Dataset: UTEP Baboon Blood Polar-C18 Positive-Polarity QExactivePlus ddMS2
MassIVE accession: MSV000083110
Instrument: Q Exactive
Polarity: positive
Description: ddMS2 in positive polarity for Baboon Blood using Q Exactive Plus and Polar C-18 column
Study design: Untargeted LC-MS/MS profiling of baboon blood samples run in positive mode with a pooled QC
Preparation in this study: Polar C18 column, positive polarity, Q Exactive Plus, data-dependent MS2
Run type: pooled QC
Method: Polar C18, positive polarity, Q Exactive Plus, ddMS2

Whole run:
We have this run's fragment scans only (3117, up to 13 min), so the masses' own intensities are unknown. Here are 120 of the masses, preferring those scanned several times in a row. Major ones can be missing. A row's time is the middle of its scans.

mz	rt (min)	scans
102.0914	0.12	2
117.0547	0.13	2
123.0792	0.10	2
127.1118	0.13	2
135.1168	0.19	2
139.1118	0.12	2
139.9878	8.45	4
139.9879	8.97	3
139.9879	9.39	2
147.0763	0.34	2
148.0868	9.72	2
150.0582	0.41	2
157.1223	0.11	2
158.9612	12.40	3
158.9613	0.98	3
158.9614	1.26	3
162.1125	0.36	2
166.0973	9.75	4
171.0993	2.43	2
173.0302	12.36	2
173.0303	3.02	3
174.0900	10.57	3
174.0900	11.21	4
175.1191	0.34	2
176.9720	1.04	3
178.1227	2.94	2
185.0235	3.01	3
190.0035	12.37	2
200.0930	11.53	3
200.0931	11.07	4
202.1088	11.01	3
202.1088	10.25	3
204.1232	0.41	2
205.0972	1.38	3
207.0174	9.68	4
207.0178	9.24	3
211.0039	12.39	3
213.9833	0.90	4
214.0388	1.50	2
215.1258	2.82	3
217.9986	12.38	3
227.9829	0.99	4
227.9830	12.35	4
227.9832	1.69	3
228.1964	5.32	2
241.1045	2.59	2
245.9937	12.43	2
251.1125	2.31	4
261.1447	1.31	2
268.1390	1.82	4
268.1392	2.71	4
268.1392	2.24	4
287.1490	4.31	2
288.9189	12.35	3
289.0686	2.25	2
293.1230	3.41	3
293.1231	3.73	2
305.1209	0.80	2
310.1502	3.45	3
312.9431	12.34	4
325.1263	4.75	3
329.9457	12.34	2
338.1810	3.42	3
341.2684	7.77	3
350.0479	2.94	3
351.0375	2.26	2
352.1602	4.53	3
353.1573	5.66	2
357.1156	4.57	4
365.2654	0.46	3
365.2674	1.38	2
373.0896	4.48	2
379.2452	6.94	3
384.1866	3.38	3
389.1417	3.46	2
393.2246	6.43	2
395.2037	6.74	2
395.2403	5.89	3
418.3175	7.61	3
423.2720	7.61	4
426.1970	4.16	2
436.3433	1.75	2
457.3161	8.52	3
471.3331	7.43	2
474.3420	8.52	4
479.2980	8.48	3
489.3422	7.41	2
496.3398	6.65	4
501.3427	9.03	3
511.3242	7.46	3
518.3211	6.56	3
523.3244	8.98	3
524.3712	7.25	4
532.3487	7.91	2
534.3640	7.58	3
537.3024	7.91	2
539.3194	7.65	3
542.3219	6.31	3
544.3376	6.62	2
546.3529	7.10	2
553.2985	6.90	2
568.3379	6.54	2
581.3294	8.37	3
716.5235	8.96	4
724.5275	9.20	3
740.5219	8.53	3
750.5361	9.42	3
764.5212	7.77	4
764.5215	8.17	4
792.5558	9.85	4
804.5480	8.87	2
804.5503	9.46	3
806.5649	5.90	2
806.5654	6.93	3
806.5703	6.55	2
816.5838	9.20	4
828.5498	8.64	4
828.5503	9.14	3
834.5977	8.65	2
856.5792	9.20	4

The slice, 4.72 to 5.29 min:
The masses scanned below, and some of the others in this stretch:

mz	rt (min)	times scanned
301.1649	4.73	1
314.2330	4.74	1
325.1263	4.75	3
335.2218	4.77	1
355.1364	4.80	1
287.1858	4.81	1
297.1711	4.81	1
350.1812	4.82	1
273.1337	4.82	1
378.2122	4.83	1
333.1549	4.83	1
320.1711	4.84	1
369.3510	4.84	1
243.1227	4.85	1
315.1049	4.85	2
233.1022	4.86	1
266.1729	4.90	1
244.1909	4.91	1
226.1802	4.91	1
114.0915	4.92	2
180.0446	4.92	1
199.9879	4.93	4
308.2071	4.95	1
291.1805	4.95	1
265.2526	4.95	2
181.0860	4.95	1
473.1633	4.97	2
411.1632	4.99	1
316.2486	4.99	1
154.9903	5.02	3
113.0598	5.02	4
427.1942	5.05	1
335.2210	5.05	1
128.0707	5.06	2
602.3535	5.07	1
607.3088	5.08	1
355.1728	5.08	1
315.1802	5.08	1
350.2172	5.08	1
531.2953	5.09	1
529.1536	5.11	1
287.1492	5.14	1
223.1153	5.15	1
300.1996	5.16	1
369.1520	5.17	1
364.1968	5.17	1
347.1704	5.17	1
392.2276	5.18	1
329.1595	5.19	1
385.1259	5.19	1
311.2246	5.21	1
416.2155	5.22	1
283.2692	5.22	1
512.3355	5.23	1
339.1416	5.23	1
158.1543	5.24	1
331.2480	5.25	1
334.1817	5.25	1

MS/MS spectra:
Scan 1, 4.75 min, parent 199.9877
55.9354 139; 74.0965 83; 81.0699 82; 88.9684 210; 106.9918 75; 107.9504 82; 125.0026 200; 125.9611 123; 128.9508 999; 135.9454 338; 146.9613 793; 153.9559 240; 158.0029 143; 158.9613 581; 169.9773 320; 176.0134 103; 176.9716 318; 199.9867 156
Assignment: Likely inorganic or metal-containing ion.

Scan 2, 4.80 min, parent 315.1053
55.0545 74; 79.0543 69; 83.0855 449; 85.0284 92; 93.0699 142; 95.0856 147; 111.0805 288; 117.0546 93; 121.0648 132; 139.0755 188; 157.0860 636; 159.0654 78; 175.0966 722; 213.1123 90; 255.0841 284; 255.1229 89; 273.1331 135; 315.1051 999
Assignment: C12H20NaO8+; most likely C12H20O8 as [M+Na]+. No structure assigned. A better scan would help confirm this.
Chance of each structure for C12H20O8 [M+Na]+: [3-(2,3-diacetyloxypropoxy)-2-hydroxypropyl] acetate, CC(=O)OCC(O)COCC(COC(C)=O)OC(C)=O, p=0.08 | CC(=O)OCC(COCC(CO)OC(C)=O)OC(C)=O, p=0.05 | [2-(2,3-diacetyloxypropoxy)-3-hydroxypropyl] acetate, CC(=O)OCC(CO)OCC(COC(C)=O)OC(C)=O, p=0.04 | not listed, p=0.83
Peak formulas, by exact mass: 315.1051 precursor | 255.0841 C10H16NaO6+ (C2H4O2 lost) | 213.1123 C11H17O4+ (CH3NaO4 lost) | 175.0966 C8H15O4+ (C4H5NaO4 lost) | 159.0654 C7H11O4+ (C5H9NaO4 lost) | 157.0860 C8H13O3+ (C4H7NaO5 lost) | 139.0755 C8H11O2+ (C4H9NaO6 lost) | 121.0648 C8H9O+ | 117.0546 C5H9O3+ (C7H11NaO5 lost) | 111.0805 C7H11O+ | 95.0856 C7H11+ | 93.0699 C7H9+ | 85.0284 C4H5O2+ | 83.0855 C6H11+ | 79.0543 C6H7+ | 55.0545 C4H7+

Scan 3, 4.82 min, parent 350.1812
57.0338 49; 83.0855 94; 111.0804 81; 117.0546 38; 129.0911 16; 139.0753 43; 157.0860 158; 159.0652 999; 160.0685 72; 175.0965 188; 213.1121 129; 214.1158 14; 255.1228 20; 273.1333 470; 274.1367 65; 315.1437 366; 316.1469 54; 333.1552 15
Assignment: Best ion formula, uncertain: C15H28NO8+.
Peak formulas, by exact mass: 315.1437 C15H23O7+ (H2O + NH3 lost) | 273.1333 C13H21O6+ (C2H7NO2 lost) | 213.1121 C11H17O4+ (C4H11NO4 lost) | 175.0965 C8H15O4+ (C7H13NO4 lost) | 159.0652 C7H11O4+ (C8H17NO4 lost) | 157.0860 C8H13O3+ (C7H15NO5 lost) | 139.0753 C8H11O2+ | 111.0804 C7H11O+ | 83.0855 C6H11+ | 57.0338 C3H5O+

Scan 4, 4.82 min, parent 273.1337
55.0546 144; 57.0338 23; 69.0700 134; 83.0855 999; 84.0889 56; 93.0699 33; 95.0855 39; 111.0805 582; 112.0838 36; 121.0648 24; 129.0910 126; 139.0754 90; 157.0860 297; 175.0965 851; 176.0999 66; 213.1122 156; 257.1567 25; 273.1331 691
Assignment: Best ion formula, uncertain: C13H21O6+.
Peak formulas, by exact mass: 273.1331 precursor | 213.1122 C11H17O4+ (C2H4O2 lost) | 175.0965 C8H15O4+ (C5H6O2 lost) | 157.0860 C8H13O3+ (C5H8O3 lost) | 139.0754 C8H11O2+ (C5H10O4 lost) | 129.0910 C7H13O2+ (C6H8O4 lost) | 111.0805 C7H11O+ (C6H10O5 lost) | 83.0855 C6H11+ (C7H10O6 lost) | 69.0700 C5H9+ | 55.0546 C4H7+

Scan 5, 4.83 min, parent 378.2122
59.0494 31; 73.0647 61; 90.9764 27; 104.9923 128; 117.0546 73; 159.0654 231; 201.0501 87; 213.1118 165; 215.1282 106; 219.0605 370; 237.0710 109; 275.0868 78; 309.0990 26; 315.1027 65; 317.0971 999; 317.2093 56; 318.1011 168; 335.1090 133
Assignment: Small ions: 117.0546 C5H9O3+, 73.0647 C4H9O+.

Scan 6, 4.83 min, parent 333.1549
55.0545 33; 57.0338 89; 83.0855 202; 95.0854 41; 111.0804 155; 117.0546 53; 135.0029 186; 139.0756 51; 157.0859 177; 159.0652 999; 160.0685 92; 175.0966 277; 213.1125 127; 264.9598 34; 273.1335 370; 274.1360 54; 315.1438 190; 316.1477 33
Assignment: Best ion formula, uncertain: C15H25O8+.
Peak formulas, by exact mass: 315.1438 C15H23O7+ (H2O lost) | 273.1335 C13H21O6+ (C2H4O2 lost) | 213.1125 C11H17O4+ (C4H8O4 lost) | 175.0966 C8H15O4+ (C7H10O4 lost) | 159.0652 C7H11O4+ (C8H14O4 lost) | 157.0859 C8H13O3+ (C7H12O5 lost) | 139.0756 C8H11O2+ (C7H14O6 lost) | 117.0546 C5H9O3+ | 111.0804 C7H11O+ | 95.0854 C7H11+ | 83.0855 C6H11+ | 57.0338 C3H5O+

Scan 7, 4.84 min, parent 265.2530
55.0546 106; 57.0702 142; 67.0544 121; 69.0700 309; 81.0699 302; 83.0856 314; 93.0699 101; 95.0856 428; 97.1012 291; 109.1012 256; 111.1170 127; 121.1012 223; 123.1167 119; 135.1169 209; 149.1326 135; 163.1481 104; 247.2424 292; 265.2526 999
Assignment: Composition C18H33O+; not identified further. Class: Fatty Acyls.
Peak formulas, by exact mass: 265.2526 precursor | 247.2424 C18H31+ (H2O lost) | 163.1481 C12H19+ (C6H14O lost) | 149.1326 C11H17+ (C7H16O lost) | 135.1169 C10H15+ (C8H18O lost) | 123.1167 C9H15+ (C9H18O lost) | 121.1012 C9H13+ (C9H20O lost) | 111.1170 C8H15+ (C10H18O lost) | 109.1012 C8H13+ (C10H20O lost) | 97.1012 C7H13+ (C11H20O lost) | 95.0856 C7H11+ (C11H22O lost) | 93.0699 C7H9+ (C11H24O lost) | 83.0856 C6H11+ (C12H22O lost) | 81.0699 C6H9+ (C12H24O lost) | 69.0700 C5H9+ (C13H24O lost) | 67.0544 C5H7+ (C13H26O lost) | 57.0702 C4H9+ | 55.0546 C4H7+

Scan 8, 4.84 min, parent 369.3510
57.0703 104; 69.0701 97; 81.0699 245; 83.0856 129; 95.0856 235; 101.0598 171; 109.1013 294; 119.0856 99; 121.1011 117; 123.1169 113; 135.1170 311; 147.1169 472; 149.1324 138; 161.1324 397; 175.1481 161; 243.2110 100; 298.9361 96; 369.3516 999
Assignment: Composition C27H45+; not identified further. Class: Steroids and steroid derivatives.
Peak formulas, by exact mass: 369.3516 precursor | 243.2110 C18H27+ (C9H18 lost) | 175.1481 C13H19+ (C14H26 lost) | 161.1324 C12H17+ | 149.1324 C11H17+ | 147.1169 C11H15+ | 135.1170 C10H15+ | 123.1169 C9H15+ | 121.1011 C9H13+ | 119.0856 C9H11+ | 109.1013 C8H13+ | 95.0856 C7H11+ | 83.0856 C6H11+ | 81.0699 C6H9+ | 69.0701 C5H9+ | 57.0703 C4H9+

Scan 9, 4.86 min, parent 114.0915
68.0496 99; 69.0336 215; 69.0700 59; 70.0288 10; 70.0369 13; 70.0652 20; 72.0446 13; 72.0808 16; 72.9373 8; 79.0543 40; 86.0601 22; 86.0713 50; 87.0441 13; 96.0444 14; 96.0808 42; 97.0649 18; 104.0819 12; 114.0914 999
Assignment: Composition C6H12NO+; not identified further.
Peak formulas, by exact mass: 114.0914 precursor | 97.0649 C6H9O+ (NH3 lost) | 96.0808 C6H10N+ (H2O lost) | 86.0601 C4H8NO+ (C2H4 lost) | 79.0543 C6H7+ (H2O + NH3 lost) | 72.0808 C4H10N+ (C2H2O lost) | 72.0446 C3H6NO+ (C3H6 lost) | 70.0652 C4H8N+ (C2H4O lost) | 70.0288 C3H4NO+ (C3H8 lost) | 69.0700 C5H9+ (CH3NO lost) | 69.0336 C4H5O+ (C2H7N lost) | 68.0496 C4H6N+ (C2H6O lost)

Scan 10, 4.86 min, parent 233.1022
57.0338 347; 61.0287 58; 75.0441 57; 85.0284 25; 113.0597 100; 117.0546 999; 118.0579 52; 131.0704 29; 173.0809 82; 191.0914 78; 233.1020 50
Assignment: Composition C10H17O6+; not identified further.
Peak formulas, by exact mass: 233.1020 precursor | 191.0914 C8H15O5+ (C2H2O lost) | 173.0809 C8H13O4+ (C2H4O2 lost) | 117.0546 C5H9O3+ (C5H8O3 lost) | 113.0597 C6H9O2+ (C4H8O4 lost) | 75.0441 C3H7O2+ (C7H10O4 lost) | 61.0287 C2H5O2+ (C8H12O4 lost) | 57.0338 C3H5O+ (C7H12O5 lost)

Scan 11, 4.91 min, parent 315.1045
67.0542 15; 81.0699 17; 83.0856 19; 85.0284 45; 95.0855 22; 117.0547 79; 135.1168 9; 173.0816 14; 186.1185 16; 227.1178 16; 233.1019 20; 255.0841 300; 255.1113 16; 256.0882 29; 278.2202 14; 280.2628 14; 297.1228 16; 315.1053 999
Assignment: C12H20NaO8+; most likely C12H20O8 as [M+Na]+. No structure assigned.
Chance of each structure for C12H20O8 [M+Na]+: [3-(2,3-diacetyloxypropoxy)-2-hydroxypropyl] acetate, CC(=O)OCC(O)COCC(COC(C)=O)OC(C)=O, p=0.10 | CC(=O)OCC(COCC(CO)OC(C)=O)OC(C)=O, p=0.06 | [2-(2,3-diacetyloxypropoxy)-3-hydroxypropyl] acetate, CC(=O)OCC(CO)OCC(COC(C)=O)OC(C)=O, p=0.05 | not listed, p=0.79
Peak formulas, by exact mass: 315.1053 precursor | 255.0841 C10H16NaO6+ (C2H4O2 lost) | 233.1019 C10H17O6+ (C2H3NaO2 lost) | 173.0816 C8H13O4+ (C4H7NaO4 lost) | 117.0547 C5H9O3+ (C7H11NaO5 lost) | 95.0855 C7H11+ | 85.0284 C4H5O2+ | 83.0856 C6H11+ | 81.0699 C6H9+ | 67.0542 C5H7+

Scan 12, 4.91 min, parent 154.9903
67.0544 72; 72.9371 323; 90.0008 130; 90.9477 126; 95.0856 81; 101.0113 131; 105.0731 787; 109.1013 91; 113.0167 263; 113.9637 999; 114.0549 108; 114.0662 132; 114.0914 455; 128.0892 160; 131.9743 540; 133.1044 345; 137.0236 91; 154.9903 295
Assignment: Not annotated.

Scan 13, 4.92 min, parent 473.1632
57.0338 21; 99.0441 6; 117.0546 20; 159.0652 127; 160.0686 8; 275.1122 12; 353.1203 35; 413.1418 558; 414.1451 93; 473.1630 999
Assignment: Tentatively CC(=O)OCC(COC(C)=O)OCC(COC(COC(C)=O)COC(C)=O)OC(C)=O or a related isomer (C19H30O12, [M+Na]+). Class: Carboxylic acids and derivatives.
Chance of each structure for C19H30O12 [M+Na]+: CC(=O)OCC(COC(C)=O)OCC(COC(COC(C)=O)COC(C)=O)OC(C)=O, p=0.23 | CC(=O)OCC(COCC(COC(C)=O)OC(COC(C)=O)COC(C)=O)OC(C)=O, p=0.12 | CC(=O)OCC(COCC(COCC(COC(C)=O)OC(C)=O)OC(C)=O)OC(C)=O (in silico), p=0.03 | CC(=O)OCC(COCC(COC(C)=O)OC(C)=O)OCC(COC(C)=O)OC(C)=O (in silico), p=0.03 | not listed, p=0.59
Peak formulas, by exact mass: 473.1630 precursor | 413.1418 C17H26NaO10+ (C2H4O2 lost) | 353.1203 C15H22NaO8+ (C4H8O4 lost) | 159.0652 C7H11O4+

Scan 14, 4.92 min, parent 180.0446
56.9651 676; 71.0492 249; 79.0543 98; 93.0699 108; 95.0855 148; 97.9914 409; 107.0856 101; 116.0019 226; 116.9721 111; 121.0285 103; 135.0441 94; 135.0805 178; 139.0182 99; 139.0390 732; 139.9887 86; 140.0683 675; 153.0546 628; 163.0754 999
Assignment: Not annotated.

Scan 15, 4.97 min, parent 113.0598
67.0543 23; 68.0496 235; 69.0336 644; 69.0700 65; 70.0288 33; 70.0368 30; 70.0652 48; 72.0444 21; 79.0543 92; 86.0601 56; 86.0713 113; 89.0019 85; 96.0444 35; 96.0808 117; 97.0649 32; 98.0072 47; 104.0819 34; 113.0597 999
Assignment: Composition C6H9O2+; not identified further.
Chance of each structure for C6H10O3 [M+H-H2O]+: (Hydroxyethyl)methacrylate, C=C(C)C(=O)OCCO, p=0.27 | 2-hydroxyethyl but-2-enoate, CC=CC(=O)OCCO, p=0.04 | not listed, p=0.69
Peak formulas, by exact mass: 113.0597 precursor | 69.0700 C5H9+ (CO2 lost) | 69.0336 C4H5O+ (C2H4O lost)

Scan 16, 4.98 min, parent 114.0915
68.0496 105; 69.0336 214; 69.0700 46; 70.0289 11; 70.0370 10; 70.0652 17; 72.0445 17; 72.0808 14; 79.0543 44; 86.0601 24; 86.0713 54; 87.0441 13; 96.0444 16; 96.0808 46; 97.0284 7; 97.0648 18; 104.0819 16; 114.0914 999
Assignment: Composition C6H12NO+; not identified further.
Peak formulas, by exact mass: 114.0914 precursor | 97.0648 C6H9O+ (NH3 lost) | 96.0808 C6H10N+ (H2O lost) | 86.0601 C4H8NO+ (C2H4 lost) | 79.0543 C6H7+ (H2O + NH3 lost) | 72.0808 C4H10N+ (C2H2O lost) | 72.0445 C3H6NO+ (C3H6 lost) | 70.0652 C4H8N+ (C2H4O lost) | 70.0289 C3H4NO+ (C3H8 lost) | 69.0700 C5H9+ (CH3NO lost) | 69.0336 C4H5O+ (C2H7N lost) | 68.0496 C4H6N+ (C2H6O lost)

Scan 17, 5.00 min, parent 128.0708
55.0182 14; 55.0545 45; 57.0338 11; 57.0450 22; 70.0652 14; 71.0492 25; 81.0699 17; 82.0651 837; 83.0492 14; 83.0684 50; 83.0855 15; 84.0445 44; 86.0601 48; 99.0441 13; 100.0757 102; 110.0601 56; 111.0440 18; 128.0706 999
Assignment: Composition C6H10NO2+; not identified further. Class: Carboxylic acids and derivatives.
Peak formulas, by exact mass: 128.0706 precursor | 110.0601 C6H8NO+ (H2O lost) | 100.0757 C5H10NO+ (CO lost) | 86.0601 C4H8NO+ (C2H2O lost) | 84.0445 C4H6NO+ (C2H4O lost) | 82.0651 C5H8N+ (CH2O2 lost) | 55.0545 C4H7+ (C2H3NO2 lost)

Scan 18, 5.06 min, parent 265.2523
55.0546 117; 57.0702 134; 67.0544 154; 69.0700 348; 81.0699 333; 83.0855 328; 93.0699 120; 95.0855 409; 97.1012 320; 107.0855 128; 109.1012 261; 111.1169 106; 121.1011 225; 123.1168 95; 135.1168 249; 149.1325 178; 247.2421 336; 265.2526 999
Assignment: Composition C18H33O+; not identified further. Class: Fatty Acyls.
Peak formulas, by exact mass: 265.2526 precursor | 247.2421 C18H31+ (H2O lost) | 149.1325 C11H17+ (C7H16O lost) | 135.1168 C10H15+ (C8H18O lost) | 123.1168 C9H15+ (C9H18O lost) | 121.1011 C9H13+ (C9H20O lost) | 111.1169 C8H15+ (C10H18O lost) | 109.1012 C8H13+ (C10H20O lost) | 107.0855 C8H11+ (C10H22O lost) | 97.1012 C7H13+ (C11H20O lost) | 95.0855 C7H11+ (C11H22O lost) | 93.0699 C7H9+ (C11H24O lost) | 83.0855 C6H11+ (C12H22O lost) | 81.0699 C6H9+ (C12H24O lost) | 69.0700 C5H9+ (C13H24O lost) | 67.0544 C5H7+ (C13H26O lost) | 57.0702 C4H9+ | 55.0546 C4H7+

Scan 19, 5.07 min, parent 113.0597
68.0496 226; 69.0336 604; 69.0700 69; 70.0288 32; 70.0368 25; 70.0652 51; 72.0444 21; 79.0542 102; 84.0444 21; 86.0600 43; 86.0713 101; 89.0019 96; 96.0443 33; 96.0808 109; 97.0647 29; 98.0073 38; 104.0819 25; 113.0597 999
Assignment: Composition C6H9O2+; not identified further.
Chance of each structure for C6H10O3 [M+H-H2O]+: (Hydroxyethyl)methacrylate, C=C(C)C(=O)OCCO, p=0.27 | 2-hydroxyethyl but-2-enoate, CC=CC(=O)OCCO, p=0.04 | not listed, p=0.69
Peak formulas, by exact mass: 113.0597 precursor | 69.0700 C5H9+ (CO2 lost) | 69.0336 C4H5O+ (C2H4O lost)

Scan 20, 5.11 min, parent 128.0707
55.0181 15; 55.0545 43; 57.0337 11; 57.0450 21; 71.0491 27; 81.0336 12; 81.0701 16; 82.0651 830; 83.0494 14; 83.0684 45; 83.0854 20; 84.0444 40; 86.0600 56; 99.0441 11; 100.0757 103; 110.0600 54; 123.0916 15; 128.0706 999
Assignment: Composition C6H10NO2+; not identified further. Class: Carboxylic acids and derivatives.
Peak formulas, by exact mass: 128.0706 precursor | 110.0600 C6H8NO+ (H2O lost) | 100.0757 C5H10NO+ (CO lost) | 86.0600 C4H8NO+ (C2H2O lost) | 84.0444 C4H6NO+ (C2H4O lost) | 82.0651 C5H8N+ (CH2O2 lost) | 55.0545 C4H7+ (C2H3NO2 lost)

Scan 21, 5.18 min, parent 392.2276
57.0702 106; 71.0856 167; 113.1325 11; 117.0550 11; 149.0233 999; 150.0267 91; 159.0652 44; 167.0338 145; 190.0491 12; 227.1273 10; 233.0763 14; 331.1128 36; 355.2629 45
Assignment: Small ions: 71.0856 C5H11+, 57.0702 C4H9+.

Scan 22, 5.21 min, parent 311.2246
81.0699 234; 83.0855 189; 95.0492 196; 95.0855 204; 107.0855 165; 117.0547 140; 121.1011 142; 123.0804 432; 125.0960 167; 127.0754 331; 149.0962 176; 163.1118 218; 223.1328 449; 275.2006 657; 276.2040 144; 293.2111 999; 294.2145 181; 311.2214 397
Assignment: Small ions: 121.1011 C9H13+, 107.0855 C8H11+, 95.0855 C7H11+, 95.0492 C6H7O+, 83.0855 C6H11+, 81.0699 C6H9+.

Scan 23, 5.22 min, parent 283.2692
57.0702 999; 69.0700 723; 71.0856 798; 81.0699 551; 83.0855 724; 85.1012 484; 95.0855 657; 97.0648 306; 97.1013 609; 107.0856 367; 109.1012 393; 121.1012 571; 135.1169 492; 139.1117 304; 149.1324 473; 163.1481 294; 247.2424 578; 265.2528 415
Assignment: Small ions: 83.0855 C6H11+, 81.0699 C6H9+, 71.0856 C5H11+, 69.0700 C5H9+, 57.0702 C4H9+.

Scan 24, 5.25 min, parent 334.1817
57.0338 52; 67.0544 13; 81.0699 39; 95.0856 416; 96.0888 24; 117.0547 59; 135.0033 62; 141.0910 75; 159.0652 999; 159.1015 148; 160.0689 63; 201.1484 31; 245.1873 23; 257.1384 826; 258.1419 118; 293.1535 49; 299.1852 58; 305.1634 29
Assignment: Small ions: 141.0910 C8H13O2+, 117.0547 C5H9O3+, 95.0856 C7H11+, 57.0338 C3H5O+.

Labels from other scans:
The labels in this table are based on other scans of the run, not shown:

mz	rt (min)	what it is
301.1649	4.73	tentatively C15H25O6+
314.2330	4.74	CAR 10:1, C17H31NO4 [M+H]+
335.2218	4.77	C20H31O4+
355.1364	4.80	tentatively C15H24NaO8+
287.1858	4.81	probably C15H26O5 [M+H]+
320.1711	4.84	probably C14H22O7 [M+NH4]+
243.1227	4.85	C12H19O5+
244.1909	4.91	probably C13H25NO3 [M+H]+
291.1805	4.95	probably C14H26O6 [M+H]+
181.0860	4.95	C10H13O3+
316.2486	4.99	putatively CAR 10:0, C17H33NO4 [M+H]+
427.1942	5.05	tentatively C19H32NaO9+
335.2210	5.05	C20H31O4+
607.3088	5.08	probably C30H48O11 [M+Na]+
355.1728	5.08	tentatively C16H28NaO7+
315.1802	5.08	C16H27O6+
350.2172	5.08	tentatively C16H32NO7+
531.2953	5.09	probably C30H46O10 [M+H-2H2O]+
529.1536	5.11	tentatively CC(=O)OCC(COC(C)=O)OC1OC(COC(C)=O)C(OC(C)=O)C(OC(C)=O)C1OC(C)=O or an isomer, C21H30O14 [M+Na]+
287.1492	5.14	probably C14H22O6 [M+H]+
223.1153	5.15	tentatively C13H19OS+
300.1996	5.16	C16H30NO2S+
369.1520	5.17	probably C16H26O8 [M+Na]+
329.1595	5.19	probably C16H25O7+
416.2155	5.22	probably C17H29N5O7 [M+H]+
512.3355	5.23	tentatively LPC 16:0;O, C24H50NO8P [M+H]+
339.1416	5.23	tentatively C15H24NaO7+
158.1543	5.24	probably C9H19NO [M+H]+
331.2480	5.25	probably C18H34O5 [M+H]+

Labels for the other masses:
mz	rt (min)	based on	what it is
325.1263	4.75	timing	probably [M+Na]+ of the molecule that gives 320.1711 (C14H22O7)
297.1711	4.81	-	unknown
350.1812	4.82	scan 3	tentatively C15H28NO8+
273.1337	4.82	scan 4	tentatively C13H21O6+
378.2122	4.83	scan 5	unknown
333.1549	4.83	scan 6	tentatively C15H25O8+
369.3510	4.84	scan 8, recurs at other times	C27H45+ (perhaps background, or a peak's tail)
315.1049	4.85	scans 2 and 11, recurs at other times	probably C12H20O8 [M+Na]+ (perhaps background, or a peak's tail)
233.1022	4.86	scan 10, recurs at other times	C10H17O6+ (perhaps background, or a peak's tail)
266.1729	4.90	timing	probably [M+Na]+ of the molecule that gives 244.1909 (C13H25NO3)
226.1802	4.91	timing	probably [M+H-H2O]+ of the molecule that gives 244.1909 (C13H25NO3)
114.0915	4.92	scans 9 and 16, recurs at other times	C6H12NO+ (perhaps background, or a peak's tail)
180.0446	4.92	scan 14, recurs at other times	unknown (perhaps background, or a peak's tail)
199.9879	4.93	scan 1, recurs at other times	probably an inorganic or metal-containing ion (perhaps background, or a peak's tail)
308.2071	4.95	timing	probably [M+NH4]+ of the molecule that gives 291.1805 (C14H26O6)
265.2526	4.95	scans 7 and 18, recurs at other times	C18H33O+ (perhaps background, or a peak's tail)
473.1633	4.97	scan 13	tentatively CC(=O)OCC(COC(C)=O)OCC(COC(COC(C)=O)COC(C)=O)OC(C)=O or an isomer, C19H30O12 [M+Na]+, usually a lab contaminant
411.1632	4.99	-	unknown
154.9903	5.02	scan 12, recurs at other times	unknown (perhaps background, or a peak's tail)
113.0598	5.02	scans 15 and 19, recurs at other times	C6H9O2+ (perhaps background, or a peak's tail)
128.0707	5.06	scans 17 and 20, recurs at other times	C6H10NO2+ (perhaps background, or a peak's tail)
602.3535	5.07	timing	probably [M+NH4]+ of the molecule that gives 607.3088 (C30H48O11)
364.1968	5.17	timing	probably [M+NH4]+ of the molecule that gives 369.1520 (C16H26O8)
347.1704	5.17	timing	probably [M+H]+ of the molecule that gives 369.1520 (C16H26O8)
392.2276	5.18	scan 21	unknown
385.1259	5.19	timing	probably [M+K]+ of the molecule that gives 369.1520 (C16H26O8)
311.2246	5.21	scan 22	unknown
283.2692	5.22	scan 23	unknown
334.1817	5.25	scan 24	unknown

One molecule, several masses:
- At 4.84 min, 2 masses probably come from one molecule, C14H22O7: 320.1711 [M+NH4]+ and 325.1263 [M+Na]+.
- At 4.91 min, 3 masses probably come from one molecule, C13H25NO3: 244.1909 [M+H]+, 266.1729 [M+Na]+ and 226.1802 [M+H-H2O]+.
- At 4.95 min, 2 masses probably come from one molecule, C14H26O6: 291.1805 [M+H]+ and 308.2071 [M+NH4]+.
- At 5.08 min, 2 masses probably come from one molecule, C30H48O11: 607.3088 [M+Na]+ and 602.3535 [M+NH4]+.
- At 5.17 min, 4 masses probably come from one molecule, C16H26O8: 369.1520 [M+Na]+, 347.1704 [M+H]+, 364.1968 [M+NH4]+ and 385.1259 [M+K]+.